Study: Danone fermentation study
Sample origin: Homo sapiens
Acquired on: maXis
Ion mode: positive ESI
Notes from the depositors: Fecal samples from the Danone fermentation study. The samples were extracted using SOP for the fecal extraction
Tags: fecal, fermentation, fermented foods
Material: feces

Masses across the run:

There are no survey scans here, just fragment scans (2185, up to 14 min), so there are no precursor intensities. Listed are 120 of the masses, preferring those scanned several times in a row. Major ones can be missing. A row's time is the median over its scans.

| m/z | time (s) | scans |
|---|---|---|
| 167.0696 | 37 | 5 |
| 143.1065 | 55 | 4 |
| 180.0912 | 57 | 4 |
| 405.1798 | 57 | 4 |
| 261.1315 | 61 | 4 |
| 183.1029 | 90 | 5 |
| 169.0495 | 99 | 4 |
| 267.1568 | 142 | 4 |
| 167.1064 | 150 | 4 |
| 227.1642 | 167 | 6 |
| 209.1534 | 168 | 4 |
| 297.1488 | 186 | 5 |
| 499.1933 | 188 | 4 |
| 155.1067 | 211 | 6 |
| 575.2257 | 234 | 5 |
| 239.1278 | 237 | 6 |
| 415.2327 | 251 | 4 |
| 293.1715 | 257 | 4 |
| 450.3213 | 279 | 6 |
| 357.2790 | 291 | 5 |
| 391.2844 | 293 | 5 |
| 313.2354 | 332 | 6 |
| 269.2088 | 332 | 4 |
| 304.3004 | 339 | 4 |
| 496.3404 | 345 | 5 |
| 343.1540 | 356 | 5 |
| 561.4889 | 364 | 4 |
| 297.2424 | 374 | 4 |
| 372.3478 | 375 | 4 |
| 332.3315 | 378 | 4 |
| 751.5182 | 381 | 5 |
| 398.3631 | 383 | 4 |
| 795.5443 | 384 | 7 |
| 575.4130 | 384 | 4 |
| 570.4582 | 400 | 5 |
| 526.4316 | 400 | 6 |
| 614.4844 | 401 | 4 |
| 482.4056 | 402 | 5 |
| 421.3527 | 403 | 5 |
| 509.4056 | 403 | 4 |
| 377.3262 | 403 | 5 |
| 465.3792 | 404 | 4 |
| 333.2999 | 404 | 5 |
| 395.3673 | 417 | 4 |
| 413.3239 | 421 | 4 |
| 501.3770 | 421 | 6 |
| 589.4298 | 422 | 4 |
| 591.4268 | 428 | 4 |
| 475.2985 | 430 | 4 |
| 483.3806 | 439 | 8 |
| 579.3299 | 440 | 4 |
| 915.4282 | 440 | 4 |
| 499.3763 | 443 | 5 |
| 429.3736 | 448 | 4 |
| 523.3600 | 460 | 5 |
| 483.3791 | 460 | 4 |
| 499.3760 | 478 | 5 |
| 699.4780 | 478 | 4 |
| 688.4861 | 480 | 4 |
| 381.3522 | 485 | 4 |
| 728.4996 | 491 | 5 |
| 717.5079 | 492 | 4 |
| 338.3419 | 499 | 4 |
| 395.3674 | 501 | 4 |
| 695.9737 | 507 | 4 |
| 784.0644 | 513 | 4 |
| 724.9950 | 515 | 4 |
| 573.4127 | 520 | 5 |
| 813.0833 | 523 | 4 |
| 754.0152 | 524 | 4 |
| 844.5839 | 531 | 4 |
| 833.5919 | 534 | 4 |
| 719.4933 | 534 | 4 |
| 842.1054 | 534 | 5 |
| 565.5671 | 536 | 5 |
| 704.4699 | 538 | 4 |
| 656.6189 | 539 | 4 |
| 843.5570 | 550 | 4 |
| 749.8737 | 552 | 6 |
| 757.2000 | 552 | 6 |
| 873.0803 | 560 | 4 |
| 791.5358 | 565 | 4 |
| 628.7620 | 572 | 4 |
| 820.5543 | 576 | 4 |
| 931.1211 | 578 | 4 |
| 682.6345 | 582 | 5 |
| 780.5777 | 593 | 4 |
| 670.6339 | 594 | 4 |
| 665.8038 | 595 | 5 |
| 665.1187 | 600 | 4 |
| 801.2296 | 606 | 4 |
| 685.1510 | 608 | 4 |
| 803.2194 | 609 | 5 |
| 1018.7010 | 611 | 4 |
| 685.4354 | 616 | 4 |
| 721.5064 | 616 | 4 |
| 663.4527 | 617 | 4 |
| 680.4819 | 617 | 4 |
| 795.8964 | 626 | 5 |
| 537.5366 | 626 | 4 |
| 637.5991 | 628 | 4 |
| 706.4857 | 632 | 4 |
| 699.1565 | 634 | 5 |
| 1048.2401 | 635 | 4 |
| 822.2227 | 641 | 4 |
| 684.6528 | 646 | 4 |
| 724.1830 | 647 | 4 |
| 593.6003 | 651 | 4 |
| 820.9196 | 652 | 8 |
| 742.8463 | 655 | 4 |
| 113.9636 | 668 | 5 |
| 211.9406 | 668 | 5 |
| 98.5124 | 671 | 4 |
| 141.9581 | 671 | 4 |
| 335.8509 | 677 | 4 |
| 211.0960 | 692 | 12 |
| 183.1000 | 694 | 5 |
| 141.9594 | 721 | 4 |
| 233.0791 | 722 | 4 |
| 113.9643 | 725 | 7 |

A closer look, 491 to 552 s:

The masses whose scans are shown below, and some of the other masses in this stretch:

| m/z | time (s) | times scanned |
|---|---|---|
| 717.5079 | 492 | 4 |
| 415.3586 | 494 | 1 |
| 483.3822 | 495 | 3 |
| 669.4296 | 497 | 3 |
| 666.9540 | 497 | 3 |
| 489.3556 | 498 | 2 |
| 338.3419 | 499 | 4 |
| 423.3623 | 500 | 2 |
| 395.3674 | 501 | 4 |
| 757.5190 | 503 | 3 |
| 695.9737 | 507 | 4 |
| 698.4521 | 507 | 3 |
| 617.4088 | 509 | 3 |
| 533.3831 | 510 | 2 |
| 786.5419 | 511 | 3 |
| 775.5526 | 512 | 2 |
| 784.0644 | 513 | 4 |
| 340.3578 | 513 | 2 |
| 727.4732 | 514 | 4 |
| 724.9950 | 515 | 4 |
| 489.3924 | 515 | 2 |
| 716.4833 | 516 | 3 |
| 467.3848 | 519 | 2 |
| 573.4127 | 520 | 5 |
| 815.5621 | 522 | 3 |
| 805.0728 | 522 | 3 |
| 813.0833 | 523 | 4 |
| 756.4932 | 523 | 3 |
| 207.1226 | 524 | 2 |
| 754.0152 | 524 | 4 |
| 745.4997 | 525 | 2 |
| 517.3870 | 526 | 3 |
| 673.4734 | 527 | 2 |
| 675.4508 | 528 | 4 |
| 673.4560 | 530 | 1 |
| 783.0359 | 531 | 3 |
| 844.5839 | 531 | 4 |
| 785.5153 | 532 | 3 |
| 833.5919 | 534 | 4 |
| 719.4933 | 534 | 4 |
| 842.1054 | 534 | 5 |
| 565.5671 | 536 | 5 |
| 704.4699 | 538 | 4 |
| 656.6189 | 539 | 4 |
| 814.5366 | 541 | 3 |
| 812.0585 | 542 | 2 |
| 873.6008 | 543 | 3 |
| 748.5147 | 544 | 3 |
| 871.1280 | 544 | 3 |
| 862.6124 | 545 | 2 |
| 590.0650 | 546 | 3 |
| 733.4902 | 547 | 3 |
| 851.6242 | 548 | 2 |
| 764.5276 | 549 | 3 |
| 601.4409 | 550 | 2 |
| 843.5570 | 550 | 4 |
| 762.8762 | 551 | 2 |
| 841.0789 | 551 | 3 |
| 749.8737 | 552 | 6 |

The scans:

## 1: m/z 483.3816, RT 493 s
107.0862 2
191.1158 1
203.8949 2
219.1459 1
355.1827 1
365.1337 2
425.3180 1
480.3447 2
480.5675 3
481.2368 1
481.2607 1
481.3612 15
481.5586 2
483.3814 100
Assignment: Best ion formula, uncertain: C32H51O3+. This scan alone may not settle the call.

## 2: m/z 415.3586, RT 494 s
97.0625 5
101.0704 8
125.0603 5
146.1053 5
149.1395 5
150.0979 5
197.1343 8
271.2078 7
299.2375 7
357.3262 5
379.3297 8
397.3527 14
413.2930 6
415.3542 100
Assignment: Best ion formula, uncertain: C28H47O2+. This scan alone may not settle the call.

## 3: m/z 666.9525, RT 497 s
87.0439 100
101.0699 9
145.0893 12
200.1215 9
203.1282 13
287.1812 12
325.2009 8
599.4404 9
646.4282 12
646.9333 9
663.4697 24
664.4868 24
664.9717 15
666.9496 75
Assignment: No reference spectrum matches. Formula: undetermined. By mass alone: 101.0699 C4H9N2O+, 87.0439 C4H7O2+.

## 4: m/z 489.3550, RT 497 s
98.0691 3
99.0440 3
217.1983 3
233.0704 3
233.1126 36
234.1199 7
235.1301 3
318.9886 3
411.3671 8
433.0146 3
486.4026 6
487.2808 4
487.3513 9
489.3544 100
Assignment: Best ion formula, uncertain: C30H49O5+. This scan alone may not settle the call.

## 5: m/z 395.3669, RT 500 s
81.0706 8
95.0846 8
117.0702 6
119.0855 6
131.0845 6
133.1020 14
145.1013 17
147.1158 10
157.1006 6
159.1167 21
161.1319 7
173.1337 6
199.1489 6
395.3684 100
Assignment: Best ion formula, uncertain: C29H47+. Estimated probability 0.88. Class: Steroids and steroid derivatives.
Peak formulas, by exact mass:
- m/z 81.0706 C6H9+
- m/z 95.0846 C7H11+
- m/z 117.0702 C9H9+
- m/z 119.0855 C9H11+
- m/z 131.0845 C10H11+
- m/z 133.1020 C10H13+
- m/z 145.1013 C11H13+
- m/z 147.1158 C11H15+
- m/z 157.1006 C12H13+
- m/z 159.1167 C12H15+
- m/z 161.1319 C12H17+
- m/z 199.1489 C15H19+
- m/z 395.3684 precursor
Possible structures (probability):
- Ikshusterol, CCC(CCC(C)C1CCC2C3C(O)C=C4CC(O)CCC4(C)C3CCC12C)C(C)C as [M+H-2H2O]+ (19%)
- Stigmast-4-ene-3,6-diol, CCC(CCC(C)C1CCC2C3CC(O)C4=CC(O)CCC4(C)C3CCC12C)C(C)C as [M+H-2H2O]+ (4%)
- CCC(CCC(C)C1CCC2C3C=CC4=CC=CCC4(C)C3CCC12C)C(C)C as [M+H]+ (4%)
- other (73%)

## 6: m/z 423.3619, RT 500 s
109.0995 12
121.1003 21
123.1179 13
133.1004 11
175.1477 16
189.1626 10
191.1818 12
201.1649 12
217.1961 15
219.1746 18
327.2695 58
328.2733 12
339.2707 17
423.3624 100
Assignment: C30H47O+; most likely C30H46O as [M+H]+. No structure assigned. Estimated probability 0.83.
Peak formulas, by exact mass:
- m/z 121.1003 C9H13+
- m/z 133.1004 C10H13+
- m/z 175.1477 C13H19+
- m/z 189.1626 C14H21+
- m/z 219.1746 C15H23O+
- m/z 327.2695 C23H35O+
- m/z 423.3624 precursor

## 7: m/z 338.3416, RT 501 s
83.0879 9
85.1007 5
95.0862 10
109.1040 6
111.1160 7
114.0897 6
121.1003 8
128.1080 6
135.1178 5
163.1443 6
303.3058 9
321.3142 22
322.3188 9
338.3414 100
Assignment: Composition C22H44NO+; not identified further. Estimated probability 1.00.
Peak formulas, by exact mass:
- m/z 85.1007 C6H13+
- m/z 95.0862 C7H11+
- m/z 111.1160 C8H15+
- m/z 121.1003 C9H13+
- m/z 303.3058 C22H39+
- m/z 321.3142 C22H41O+
- m/z 338.3414 precursor

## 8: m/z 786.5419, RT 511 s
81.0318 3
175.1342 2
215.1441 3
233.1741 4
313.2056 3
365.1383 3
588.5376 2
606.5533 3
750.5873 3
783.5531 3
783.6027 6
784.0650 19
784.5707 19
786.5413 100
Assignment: Best ion formula, uncertain: C46H77NO7P+. This scan alone may not settle the call.

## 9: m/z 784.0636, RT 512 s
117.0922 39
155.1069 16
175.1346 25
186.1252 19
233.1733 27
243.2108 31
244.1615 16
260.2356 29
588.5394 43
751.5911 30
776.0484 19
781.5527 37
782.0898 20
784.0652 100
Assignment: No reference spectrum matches. Formula: undetermined. By mass alone: 155.1069 C9H15O2+.

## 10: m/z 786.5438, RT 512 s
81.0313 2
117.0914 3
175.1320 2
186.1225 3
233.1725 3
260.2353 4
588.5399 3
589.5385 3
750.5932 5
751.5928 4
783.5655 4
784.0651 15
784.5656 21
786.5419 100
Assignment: Best ion formula, uncertain: C46H77NO7P+. This scan alone may not settle the call.

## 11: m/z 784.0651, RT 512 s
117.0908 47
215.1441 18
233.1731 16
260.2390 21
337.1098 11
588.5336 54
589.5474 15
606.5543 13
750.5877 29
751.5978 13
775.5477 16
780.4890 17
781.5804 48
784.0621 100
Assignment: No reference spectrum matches. Formula: undetermined.

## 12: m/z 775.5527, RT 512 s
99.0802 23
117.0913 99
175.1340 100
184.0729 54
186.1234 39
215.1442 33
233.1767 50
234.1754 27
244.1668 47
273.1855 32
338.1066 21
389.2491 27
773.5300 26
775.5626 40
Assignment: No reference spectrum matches. Formula: undetermined. By mass alone: 117.0913 C6H13O2+.

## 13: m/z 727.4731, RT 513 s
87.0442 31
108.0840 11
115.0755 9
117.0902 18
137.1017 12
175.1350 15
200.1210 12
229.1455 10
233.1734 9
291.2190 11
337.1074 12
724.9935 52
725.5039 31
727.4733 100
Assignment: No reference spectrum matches. Formula: undetermined. By mass alone: 115.0755 C6H11O2+, 87.0442 C4H7O2+.

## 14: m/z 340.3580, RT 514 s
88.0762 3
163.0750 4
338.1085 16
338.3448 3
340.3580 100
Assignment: Best ion formula, uncertain: C22H46NO+. This scan alone may not settle the call.

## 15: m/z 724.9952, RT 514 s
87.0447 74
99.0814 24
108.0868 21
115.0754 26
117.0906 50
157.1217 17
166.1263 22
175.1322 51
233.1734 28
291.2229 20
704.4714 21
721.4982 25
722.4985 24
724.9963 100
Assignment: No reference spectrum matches. Formula: undetermined. By mass alone: 115.0754 C6H11O2+, 87.0447 C4H7O2+.

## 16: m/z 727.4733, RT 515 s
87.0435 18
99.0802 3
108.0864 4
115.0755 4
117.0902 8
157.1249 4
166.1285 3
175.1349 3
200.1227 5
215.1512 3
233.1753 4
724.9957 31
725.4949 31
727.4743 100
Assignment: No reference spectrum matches. Formula: undetermined. By mass alone: 115.0755 C6H11O2+, 87.0435 C4H7O2+.

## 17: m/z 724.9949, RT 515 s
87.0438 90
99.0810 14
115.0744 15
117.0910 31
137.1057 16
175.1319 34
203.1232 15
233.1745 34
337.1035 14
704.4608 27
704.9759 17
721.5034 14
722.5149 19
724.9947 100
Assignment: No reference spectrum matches. Formula: undetermined. By mass alone: 117.0910 C6H13O2+, 99.0810 C6H11O+, 87.0438 C4H7O2+.

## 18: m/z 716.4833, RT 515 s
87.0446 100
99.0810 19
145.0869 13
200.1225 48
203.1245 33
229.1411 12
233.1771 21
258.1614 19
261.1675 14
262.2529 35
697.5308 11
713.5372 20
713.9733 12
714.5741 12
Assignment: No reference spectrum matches. Formula: undetermined. By mass alone: 99.0810 C6H11O+, 87.0446 C4H7O2+.

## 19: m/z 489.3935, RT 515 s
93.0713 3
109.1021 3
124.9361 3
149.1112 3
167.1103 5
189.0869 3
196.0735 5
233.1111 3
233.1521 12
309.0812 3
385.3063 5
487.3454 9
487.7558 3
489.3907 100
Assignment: Best ion formula, uncertain: C31H53O4+.

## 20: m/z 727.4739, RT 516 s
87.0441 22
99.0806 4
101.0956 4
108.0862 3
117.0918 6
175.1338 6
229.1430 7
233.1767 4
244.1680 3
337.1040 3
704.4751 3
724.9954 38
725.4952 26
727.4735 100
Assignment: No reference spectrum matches. Formula: undetermined. By mass alone: 117.0918 C6H13O2+, 99.0806 C6H11O+, 87.0441 C4H7O2+.

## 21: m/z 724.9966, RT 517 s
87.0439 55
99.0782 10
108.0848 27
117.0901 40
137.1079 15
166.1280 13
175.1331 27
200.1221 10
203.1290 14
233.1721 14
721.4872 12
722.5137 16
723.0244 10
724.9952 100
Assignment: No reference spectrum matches. Formula: undetermined. By mass alone: 137.1079 C8H13N2+, 87.0439 C4H7O2+.

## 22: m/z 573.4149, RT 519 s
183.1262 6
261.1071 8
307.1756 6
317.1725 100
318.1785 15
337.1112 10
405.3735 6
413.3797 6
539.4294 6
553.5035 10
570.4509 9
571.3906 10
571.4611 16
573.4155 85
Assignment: Best ion formula, uncertain: C35H57O6+. This scan alone may not settle the call. Estimated probability 0.81.
Peak formulas, by exact mass:
- m/z 317.1725 C19H25O4+
- m/z 405.3735 C27H49O2+
- m/z 573.4155 precursor

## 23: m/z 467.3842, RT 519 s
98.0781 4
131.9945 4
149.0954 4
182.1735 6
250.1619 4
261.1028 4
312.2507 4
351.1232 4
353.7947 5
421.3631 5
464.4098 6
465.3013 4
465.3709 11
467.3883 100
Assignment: Best ion formula, uncertain: C30H52NaO2+. This scan alone may not settle the call.

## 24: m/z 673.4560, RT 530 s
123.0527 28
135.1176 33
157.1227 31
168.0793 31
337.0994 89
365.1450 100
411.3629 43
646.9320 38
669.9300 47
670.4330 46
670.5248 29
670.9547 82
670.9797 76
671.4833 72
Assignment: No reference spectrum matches. Formula: undetermined. By mass alone: 157.1227 C9H17O2+, 135.1176 C10H15+.

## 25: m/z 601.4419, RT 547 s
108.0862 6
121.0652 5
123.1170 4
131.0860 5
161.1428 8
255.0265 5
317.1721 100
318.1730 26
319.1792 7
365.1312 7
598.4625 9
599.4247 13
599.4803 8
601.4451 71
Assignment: Best ion formula, uncertain: C37H61O6+. This scan alone may not settle the call.

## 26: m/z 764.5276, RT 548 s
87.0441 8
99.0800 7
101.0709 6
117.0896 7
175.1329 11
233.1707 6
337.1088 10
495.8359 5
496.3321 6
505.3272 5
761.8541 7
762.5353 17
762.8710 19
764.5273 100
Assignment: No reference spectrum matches. Formula: undetermined. By mass alone: 101.0709 C4H9N2O+, 87.0441 C4H7O2+.

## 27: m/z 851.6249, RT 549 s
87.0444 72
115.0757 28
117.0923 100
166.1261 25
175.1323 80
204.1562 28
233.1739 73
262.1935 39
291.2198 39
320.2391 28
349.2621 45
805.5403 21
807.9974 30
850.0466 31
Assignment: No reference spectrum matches. Formula: undetermined. By mass alone: 115.0757 C6H11O2+, 87.0444 C4H7O2+.

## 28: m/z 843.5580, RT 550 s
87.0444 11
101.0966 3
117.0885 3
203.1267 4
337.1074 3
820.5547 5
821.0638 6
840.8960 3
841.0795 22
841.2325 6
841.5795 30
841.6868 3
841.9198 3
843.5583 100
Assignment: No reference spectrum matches. Formula: undetermined. By mass alone: 101.0966 C6H13O+, 87.0444 C4H7O2+.

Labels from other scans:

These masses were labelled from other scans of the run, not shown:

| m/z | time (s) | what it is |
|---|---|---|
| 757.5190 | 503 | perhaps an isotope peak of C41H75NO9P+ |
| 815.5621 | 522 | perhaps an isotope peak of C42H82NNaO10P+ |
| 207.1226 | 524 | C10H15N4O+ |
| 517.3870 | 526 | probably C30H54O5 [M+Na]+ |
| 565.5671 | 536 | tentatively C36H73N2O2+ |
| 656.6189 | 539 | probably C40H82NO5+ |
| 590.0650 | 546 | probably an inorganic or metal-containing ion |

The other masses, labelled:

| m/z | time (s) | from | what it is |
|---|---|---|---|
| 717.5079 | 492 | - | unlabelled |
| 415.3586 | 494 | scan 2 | tentatively C28H47O2+ |
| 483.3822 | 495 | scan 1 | tentatively C32H51O3+ |
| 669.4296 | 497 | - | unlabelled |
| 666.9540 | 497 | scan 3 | unlabelled |
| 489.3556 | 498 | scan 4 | tentatively C30H49O5+ |
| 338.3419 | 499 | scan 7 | C22H44NO+ |
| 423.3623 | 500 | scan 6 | probably C30H46O [M+H]+ |
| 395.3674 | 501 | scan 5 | tentatively C29H47+ |
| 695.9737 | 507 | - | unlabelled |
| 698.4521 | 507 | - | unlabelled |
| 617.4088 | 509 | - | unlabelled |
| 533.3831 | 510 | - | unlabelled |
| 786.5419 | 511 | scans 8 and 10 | tentatively C46H77NO7P+ |
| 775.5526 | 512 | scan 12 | unlabelled |
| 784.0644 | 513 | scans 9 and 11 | unlabelled |
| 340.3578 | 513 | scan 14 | tentatively C22H46NO+ |
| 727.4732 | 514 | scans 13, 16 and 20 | unlabelled |
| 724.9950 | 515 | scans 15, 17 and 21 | unlabelled |
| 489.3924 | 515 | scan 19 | tentatively C31H53O4+ |
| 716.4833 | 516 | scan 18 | unlabelled |
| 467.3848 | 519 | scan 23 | tentatively C30H52NaO2+ |
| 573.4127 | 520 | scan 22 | tentatively C35H57O6+ |
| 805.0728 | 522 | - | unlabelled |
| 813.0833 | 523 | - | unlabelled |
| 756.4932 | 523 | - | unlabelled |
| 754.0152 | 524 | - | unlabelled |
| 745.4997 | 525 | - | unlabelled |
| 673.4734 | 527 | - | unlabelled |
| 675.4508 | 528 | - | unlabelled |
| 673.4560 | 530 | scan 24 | unlabelled |
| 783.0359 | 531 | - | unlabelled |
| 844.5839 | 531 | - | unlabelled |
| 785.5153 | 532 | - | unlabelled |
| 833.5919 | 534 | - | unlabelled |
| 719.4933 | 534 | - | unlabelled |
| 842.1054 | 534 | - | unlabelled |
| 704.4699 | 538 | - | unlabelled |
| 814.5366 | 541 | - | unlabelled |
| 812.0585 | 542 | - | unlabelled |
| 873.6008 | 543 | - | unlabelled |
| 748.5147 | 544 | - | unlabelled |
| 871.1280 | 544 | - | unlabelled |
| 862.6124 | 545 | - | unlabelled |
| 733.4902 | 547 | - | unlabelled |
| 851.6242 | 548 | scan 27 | unlabelled |
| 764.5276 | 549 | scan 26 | unlabelled |
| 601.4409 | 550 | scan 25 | tentatively C37H61O6+ |
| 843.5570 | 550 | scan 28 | unlabelled |
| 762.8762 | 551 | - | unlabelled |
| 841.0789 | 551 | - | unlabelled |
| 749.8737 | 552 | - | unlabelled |